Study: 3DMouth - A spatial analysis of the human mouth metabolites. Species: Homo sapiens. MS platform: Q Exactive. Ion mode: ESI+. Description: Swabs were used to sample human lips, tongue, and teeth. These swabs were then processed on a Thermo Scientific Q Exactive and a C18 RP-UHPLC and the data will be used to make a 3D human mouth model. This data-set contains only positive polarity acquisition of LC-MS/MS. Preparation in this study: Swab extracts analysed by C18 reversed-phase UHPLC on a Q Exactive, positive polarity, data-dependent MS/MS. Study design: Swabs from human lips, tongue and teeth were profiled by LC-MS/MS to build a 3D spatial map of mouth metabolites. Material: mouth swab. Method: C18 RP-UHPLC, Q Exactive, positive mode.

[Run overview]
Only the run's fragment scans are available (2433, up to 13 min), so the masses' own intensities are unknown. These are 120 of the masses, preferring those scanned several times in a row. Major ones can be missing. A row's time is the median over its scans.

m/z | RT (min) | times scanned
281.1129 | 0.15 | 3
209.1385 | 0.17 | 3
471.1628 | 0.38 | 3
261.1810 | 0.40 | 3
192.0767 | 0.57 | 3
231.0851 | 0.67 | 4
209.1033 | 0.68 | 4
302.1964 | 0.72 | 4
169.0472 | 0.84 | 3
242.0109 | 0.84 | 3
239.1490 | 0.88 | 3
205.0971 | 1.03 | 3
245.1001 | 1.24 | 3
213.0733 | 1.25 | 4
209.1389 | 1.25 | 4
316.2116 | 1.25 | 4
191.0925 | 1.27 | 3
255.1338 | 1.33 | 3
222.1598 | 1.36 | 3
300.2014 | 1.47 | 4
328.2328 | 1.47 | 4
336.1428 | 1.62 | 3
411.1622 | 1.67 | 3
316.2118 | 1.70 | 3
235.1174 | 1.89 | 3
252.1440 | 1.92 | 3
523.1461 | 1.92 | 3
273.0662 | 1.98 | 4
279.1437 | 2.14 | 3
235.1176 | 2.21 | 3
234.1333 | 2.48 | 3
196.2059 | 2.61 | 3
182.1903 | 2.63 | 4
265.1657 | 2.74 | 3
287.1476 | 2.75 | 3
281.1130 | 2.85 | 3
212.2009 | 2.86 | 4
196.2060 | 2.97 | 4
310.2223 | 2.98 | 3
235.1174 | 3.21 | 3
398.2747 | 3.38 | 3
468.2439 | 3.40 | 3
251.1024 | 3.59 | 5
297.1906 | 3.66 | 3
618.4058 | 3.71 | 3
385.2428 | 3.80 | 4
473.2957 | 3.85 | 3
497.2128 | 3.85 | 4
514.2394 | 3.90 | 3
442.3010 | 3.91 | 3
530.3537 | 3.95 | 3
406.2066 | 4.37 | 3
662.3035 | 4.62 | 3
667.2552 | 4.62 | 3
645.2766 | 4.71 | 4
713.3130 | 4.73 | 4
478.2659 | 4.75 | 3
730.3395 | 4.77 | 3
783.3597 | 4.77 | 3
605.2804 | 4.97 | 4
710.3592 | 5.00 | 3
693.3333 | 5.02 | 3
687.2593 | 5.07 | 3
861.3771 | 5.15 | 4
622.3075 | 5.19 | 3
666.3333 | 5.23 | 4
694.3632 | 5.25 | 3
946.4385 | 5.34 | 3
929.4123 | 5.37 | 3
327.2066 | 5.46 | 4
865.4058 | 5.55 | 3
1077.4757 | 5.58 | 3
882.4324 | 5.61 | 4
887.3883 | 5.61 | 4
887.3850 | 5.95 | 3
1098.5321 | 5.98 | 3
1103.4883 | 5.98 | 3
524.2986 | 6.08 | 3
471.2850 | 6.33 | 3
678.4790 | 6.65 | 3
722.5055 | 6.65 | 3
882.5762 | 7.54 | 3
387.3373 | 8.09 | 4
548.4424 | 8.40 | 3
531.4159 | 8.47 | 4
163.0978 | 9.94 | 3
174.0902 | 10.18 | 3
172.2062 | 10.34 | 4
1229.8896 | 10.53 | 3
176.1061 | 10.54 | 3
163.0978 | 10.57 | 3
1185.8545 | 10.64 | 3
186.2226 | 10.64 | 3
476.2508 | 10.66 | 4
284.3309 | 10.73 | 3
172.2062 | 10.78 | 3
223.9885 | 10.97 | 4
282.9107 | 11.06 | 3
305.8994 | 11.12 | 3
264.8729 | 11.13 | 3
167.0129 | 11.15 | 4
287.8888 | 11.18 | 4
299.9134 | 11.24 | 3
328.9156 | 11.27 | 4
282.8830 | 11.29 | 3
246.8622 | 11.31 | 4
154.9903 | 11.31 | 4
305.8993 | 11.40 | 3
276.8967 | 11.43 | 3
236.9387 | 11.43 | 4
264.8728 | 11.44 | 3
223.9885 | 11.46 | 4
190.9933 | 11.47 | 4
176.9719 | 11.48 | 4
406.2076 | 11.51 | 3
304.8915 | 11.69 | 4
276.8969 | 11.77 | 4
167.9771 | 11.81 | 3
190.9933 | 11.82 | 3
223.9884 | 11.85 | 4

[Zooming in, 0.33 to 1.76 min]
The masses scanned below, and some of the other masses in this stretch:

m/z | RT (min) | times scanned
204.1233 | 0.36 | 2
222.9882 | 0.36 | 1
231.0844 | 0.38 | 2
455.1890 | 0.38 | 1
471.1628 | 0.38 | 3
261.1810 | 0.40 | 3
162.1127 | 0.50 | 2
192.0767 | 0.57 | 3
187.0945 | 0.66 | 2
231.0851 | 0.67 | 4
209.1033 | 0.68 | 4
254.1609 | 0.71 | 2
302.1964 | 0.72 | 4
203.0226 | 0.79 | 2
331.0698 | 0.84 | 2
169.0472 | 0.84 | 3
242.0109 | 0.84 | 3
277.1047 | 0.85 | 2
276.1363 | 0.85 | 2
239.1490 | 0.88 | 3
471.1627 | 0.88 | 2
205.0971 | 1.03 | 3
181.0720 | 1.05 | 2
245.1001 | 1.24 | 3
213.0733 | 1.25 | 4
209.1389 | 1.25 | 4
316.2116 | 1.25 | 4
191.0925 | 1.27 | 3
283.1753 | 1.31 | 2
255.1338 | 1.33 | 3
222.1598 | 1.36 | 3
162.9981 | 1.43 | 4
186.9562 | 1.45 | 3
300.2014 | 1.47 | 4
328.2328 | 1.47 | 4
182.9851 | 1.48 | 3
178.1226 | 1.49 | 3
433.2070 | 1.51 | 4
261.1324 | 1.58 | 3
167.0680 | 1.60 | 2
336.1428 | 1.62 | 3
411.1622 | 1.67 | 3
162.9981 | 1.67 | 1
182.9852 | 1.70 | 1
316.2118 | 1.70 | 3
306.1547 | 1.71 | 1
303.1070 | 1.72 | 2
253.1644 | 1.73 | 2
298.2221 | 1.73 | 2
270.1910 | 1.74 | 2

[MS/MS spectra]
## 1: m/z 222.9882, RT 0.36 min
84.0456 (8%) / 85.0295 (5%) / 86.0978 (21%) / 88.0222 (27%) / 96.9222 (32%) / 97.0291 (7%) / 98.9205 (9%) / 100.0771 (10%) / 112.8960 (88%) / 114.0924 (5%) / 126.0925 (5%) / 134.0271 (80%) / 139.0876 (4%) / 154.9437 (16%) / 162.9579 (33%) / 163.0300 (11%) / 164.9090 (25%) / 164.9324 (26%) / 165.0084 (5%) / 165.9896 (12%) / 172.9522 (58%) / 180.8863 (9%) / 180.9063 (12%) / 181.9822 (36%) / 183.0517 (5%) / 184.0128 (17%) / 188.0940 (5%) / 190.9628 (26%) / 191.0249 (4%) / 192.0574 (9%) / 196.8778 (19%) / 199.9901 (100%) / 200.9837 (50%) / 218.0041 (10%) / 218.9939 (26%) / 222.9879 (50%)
Likely inorganic or metal-containing ion. This scan alone may not settle the call. (p = 0.78)

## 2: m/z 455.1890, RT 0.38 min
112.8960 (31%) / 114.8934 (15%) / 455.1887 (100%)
Ion formula C20H32NaO10+; adduct and structure open. Another ion of the same compound would help confirm this.

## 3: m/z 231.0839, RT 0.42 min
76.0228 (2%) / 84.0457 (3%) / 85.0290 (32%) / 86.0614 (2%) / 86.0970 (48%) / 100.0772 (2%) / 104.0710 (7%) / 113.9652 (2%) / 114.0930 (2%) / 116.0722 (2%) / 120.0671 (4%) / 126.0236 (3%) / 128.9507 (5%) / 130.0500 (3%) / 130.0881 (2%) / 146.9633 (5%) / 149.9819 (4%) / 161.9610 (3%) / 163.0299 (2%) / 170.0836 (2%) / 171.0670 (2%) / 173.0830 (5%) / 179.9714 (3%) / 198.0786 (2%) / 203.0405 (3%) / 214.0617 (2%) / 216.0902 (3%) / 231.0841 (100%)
Ion formula probably C9H12N4NaO2+. Another ion of the same compound would help confirm this.

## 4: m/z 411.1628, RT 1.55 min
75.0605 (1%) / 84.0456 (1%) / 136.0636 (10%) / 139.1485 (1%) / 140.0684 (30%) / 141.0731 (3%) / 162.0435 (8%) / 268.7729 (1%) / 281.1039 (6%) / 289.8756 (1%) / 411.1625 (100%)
Ion formula C18H28NaO9+; adduct and structure open. Another ion of the same compound would help confirm this.

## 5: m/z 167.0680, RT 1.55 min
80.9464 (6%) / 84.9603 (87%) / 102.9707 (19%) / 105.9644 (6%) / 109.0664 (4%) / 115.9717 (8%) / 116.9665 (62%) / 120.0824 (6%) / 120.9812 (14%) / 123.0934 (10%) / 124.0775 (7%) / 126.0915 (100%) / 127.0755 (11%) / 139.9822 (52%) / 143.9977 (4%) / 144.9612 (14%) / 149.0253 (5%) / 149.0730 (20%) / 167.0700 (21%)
No confident match or formula.

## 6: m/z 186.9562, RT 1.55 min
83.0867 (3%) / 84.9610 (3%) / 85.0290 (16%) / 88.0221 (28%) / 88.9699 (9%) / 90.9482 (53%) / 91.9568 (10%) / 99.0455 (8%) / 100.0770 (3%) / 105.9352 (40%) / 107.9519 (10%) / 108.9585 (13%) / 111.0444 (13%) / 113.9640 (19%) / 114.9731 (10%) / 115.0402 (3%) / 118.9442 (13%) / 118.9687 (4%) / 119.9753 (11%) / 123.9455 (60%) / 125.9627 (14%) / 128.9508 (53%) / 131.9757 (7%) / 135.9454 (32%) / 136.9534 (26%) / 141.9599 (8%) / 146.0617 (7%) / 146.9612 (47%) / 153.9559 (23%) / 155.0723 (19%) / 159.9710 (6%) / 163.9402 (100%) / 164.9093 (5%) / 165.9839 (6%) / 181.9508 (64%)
Likely inorganic or metal-containing ion. (p = 0.80)

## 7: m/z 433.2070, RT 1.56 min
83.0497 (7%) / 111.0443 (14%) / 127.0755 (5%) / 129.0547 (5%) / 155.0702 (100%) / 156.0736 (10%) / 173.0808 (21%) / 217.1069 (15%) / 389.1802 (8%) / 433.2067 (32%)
Tentatively 1,4,7,14,17,20-hexaoxacyclohexacosane-8,13,21,26-tetrone, O=C1CCCCC(=O)OCCOCCOC(=O)CCCCC(=O)OCCOCCO1 (C20H32O10, [M+H]+). (p = 0.67). Likely class: Carboxylic acids and derivatives.
Ranked candidates for C20H32O10 [M+H]+: 1,4,7,14,17,20-hexaoxacyclohexacosane-8,13,21,26-tetrone, O=C1CCCCC(=O)OCCOCCOC(=O)CCCCC(=O)OCCOCCO1: 0.67; something else: 0.33
Peaks: 433.2067 = C20H33O10+ (precursor); 389.1802 = C18H29O9+ loss of C2H4O; 129.0547 = C6H9O3+; 127.0755 = C7H11O2+; 111.0443 = C6H7O2+; 83.0497 = C5H7O+

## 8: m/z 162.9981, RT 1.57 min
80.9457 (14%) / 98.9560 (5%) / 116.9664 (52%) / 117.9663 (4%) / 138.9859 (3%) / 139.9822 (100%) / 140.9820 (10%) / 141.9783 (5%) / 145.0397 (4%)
Likely inorganic or metal-containing ion. (p = 0.80)

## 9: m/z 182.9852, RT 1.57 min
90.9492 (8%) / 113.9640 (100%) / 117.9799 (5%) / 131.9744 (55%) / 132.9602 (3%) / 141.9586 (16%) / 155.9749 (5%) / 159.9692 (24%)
Likely inorganic or metal-containing ion. (p = 0.80)

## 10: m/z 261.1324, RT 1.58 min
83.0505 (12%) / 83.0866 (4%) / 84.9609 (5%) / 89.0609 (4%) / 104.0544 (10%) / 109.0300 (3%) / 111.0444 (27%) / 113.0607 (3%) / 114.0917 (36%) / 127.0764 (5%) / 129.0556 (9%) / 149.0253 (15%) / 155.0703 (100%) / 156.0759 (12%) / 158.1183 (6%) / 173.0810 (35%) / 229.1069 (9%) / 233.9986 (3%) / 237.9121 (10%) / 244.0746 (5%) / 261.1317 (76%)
Likely magnesium adduct ion: MgC12H19N3O2+. (p = 0.65)

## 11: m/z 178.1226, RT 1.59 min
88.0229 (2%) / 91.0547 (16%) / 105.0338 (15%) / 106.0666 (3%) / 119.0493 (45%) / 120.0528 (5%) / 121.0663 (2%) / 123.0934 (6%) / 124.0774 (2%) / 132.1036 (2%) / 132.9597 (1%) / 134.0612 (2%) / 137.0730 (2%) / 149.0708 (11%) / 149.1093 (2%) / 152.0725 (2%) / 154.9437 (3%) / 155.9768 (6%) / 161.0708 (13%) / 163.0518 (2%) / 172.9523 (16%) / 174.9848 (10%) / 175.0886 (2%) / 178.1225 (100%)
Ion formula probably C11H16NO+. (p = 0.87).
Peaks: 178.1225 = C11H16NO+ (precursor); 124.0774 = C7H10NO+ loss of C4H6; 119.0493 = C8H7O+ loss of C3H9N; 106.0666 = C7H8N+ loss of C4H8O; 105.0338 = C7H5O+ loss of C4H11N; 91.0547 = C7H7+ loss of C4H9NO

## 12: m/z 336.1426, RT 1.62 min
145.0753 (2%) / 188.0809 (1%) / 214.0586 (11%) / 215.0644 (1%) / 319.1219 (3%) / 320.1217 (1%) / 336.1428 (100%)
Likely formula C16H19N5O2 ([M+Na]+, ion C16H19N5NaO2+). (p = 0.82).
Peaks: 336.1428 = C16H19N5NaO2+ (precursor); 214.0586 = C9H9N3NaO2+ loss of C7H10N2

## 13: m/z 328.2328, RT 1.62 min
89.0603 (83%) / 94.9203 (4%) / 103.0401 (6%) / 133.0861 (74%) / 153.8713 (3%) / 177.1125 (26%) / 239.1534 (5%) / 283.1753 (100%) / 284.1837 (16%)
Tentatively CCOCCOCCOCCOCCOCCOCCO (C14H30O7, [M+NH4]+). (p = 0.62). Likely class: Organooxygen compounds.
Ranked candidates for C14H30O7 [M+NH4]+: CCOCCOCCOCCOCCOCCOCCO: 0.62; something else: 0.38
Peaks: 283.1753 = C12H27O7+ loss of C2H7N; 177.1125 = C8H17O4+; 133.0861 = C6H13O3+; 103.0401 = C4H7O3+; 89.0603 = C4H9O2+

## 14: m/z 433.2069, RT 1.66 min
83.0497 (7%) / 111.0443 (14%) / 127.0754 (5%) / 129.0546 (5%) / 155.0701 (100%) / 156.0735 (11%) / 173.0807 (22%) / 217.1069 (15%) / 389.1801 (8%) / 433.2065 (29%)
Tentatively 1,4,7,14,17,20-hexaoxacyclohexacosane-8,13,21,26-tetrone, O=C1CCCCC(=O)OCCOCCOC(=O)CCCCC(=O)OCCOCCO1 (C20H32O10, [M+H]+). (p = 0.67). Likely class: Carboxylic acids and derivatives.
Ranked candidates for C20H32O10 [M+H]+: 1,4,7,14,17,20-hexaoxacyclohexacosane-8,13,21,26-tetrone, O=C1CCCCC(=O)OCCOCCOC(=O)CCCCC(=O)OCCOCCO1: 0.67; something else: 0.33
Peaks: 433.2065 = C20H33O10+ (precursor); 389.1801 = C18H29O9+ loss of C2H4O; 129.0546 = C6H9O3+; 127.0754 = C7H11O2+; 111.0443 = C6H7O2+; 83.0497 = C5H7O+

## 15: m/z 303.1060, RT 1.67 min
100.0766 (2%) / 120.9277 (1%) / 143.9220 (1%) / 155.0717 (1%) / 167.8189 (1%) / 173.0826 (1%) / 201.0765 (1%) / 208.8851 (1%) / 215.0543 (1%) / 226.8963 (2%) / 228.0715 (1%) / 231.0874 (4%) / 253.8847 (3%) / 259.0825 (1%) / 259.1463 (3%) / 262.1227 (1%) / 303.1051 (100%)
Ion formula probably C11H20NaO8+. This scan alone may not settle the call.

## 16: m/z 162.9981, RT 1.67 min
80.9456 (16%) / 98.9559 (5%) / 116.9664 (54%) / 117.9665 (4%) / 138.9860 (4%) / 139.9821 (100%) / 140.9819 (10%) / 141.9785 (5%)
Likely inorganic or metal-containing ion. (p = 0.80)

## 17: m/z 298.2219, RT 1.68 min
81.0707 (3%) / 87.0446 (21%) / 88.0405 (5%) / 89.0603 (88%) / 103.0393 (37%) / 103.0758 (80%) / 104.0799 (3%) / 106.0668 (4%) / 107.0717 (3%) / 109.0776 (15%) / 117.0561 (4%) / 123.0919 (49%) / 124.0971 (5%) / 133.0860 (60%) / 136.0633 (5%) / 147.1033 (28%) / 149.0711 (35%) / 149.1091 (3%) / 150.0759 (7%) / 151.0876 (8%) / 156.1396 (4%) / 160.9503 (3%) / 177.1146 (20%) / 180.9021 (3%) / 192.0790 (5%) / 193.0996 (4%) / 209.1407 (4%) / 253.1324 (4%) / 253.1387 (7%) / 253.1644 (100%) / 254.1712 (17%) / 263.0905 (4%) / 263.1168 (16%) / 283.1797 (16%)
Ion formula probably C13H32NO6+. (p = 0.57).
Peaks: 253.1644 = C11H25O6+ loss of C2H7N; 209.1407 = C9H21O5+ loss of C4H11NO; 147.1033 = C7H15O3+; 133.0860 = C6H13O3+; 117.0561 = C5H9O3+; 103.0758 = C5H11O2+; 103.0393 = C4H7O3+; 89.0603 = C4H9O2+; 87.0446 = C4H7O2+

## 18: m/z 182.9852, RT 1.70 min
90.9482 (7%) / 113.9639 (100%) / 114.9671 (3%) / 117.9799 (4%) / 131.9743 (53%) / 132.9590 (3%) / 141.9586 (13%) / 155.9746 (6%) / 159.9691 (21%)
Likely inorganic or metal-containing ion. (p = 0.80)

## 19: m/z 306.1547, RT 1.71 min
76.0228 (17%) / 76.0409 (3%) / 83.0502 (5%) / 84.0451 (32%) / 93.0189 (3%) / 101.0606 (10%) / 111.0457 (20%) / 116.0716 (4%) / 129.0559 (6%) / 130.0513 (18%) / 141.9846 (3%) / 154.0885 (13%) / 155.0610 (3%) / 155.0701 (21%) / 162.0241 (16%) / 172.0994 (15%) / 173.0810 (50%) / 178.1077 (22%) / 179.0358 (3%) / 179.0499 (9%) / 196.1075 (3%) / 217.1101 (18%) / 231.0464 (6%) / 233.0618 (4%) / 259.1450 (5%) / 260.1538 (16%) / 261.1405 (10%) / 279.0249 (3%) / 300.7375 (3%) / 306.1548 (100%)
Ion formula C11H25NNaO7+; adduct and structure open. Another ion of the same compound would help confirm this. (p = 0.95).
Peaks: 306.1548 = C11H25NNaO7+ (precursor); 233.0618 = C7H14NaO7+ loss of C4H11N; 178.1077 = C7H16NO4+ loss of C4H9NaO3; 154.0885 = C8H12NO2+; 130.0513 = C5H8NO3+; 129.0559 = C6H9O3+; 116.0716 = C5H10NO2+; 111.0457 = C6H7O2+; 101.0606 = C5H9O2+; 93.0189 = C2H5O4+; 84.0451 = C4H6NO+; 83.0502 = C5H7O+; 76.0409 = C2H6NO2+

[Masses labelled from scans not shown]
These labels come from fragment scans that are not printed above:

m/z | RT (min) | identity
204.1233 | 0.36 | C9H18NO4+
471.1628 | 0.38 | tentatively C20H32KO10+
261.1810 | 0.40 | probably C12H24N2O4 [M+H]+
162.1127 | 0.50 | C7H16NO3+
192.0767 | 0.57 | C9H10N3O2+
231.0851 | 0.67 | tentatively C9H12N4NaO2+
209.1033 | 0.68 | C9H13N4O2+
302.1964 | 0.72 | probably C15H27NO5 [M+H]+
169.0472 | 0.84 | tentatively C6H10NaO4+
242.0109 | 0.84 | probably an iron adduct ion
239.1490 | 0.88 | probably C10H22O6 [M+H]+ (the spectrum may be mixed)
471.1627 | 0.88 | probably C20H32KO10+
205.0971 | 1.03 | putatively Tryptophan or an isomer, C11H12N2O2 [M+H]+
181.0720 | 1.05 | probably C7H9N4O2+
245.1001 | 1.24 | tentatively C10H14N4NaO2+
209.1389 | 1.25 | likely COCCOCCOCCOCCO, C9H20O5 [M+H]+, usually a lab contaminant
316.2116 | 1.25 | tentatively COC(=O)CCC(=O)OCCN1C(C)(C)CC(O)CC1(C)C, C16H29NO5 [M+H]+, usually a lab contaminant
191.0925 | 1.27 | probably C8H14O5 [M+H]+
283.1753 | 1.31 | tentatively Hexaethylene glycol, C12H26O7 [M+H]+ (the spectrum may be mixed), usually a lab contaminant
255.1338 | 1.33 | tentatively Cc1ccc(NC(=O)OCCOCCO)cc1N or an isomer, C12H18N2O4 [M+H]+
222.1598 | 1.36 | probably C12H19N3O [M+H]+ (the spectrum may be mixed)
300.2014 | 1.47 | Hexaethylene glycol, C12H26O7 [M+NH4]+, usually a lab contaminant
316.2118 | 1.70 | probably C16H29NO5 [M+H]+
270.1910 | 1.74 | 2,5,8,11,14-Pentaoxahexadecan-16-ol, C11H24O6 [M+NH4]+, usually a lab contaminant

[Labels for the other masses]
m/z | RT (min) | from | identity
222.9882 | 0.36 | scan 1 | probably an inorganic or metal-containing ion
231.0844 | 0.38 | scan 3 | tentatively C9H12N4NaO2+
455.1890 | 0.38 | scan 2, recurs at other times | probably C20H32NaO10+ (perhaps background, or a peak's tail)
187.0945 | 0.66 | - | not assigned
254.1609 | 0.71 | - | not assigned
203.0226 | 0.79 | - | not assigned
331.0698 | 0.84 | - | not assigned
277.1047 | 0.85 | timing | probably [M+K]+ of the molecule that gives 239.1490 (C10H22O6)
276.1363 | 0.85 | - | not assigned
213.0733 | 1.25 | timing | probably [M+Na]+ of the molecule that gives 191.0925 (C8H14O5)
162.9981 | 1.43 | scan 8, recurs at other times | probably an inorganic or metal-containing ion (perhaps background, or a peak's tail)
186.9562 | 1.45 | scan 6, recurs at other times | probably an inorganic or metal-containing ion (perhaps background, or a peak's tail)
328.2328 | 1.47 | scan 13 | tentatively CCOCCOCCOCCOCCOCCOCCO, C14H30O7 [M+NH4]+, usually a lab contaminant
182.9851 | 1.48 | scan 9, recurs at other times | probably an inorganic or metal-containing ion (perhaps background, or a peak's tail)
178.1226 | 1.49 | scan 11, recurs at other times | tentatively C11H16NO+ (perhaps background, or a peak's tail)
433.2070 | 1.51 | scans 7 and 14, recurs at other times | tentatively 1,4,7,14,17,20-hexaoxacyclohexacosane-8,13,21,26-tetrone, C20H32O10 [M+H]+, usually a lab contaminant (perhaps background, or a peak's tail)
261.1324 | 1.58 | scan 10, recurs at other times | probably a magnesium adduct ion (perhaps background, or a peak's tail)
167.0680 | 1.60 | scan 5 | not assigned
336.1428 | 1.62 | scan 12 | probably C16H19N5O2 [M+Na]+
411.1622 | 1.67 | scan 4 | probably C18H28NaO9+
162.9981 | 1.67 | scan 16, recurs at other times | probably an inorganic or metal-containing ion (perhaps background, or a peak's tail)
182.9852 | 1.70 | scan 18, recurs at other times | probably an inorganic or metal-containing ion (perhaps background, or a peak's tail)
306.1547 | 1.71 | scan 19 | probably C11H25NNaO7+
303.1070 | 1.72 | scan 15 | tentatively C11H20NaO8+
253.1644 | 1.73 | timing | probably [M+H]+ of the molecule that gives 270.1910 (2,5,8,11,14-Pentaoxahexadecan-16-ol), usually a lab contaminant
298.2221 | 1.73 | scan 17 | tentatively C13H32NO6+, in a PEG-type series, so probably a contaminant

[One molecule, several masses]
- At 0.88 min, 2 masses probably come from one molecule, C10H22O6: 239.1490 [M+H]+ and 277.1047 [M+K]+.
- At 1.27 min, 2 masses probably come from one molecule, C8H14O5: 191.0925 [M+H]+ and 213.0733 [M+Na]+.
- At 1.74 min, 2 masses probably come from one molecule, 2,5,8,11,14-Pentaoxahexadecan-16-ol (C11H24O6), usually a lab contaminant: 270.1910 [M+NH4]+ and 253.1644 [M+H]+.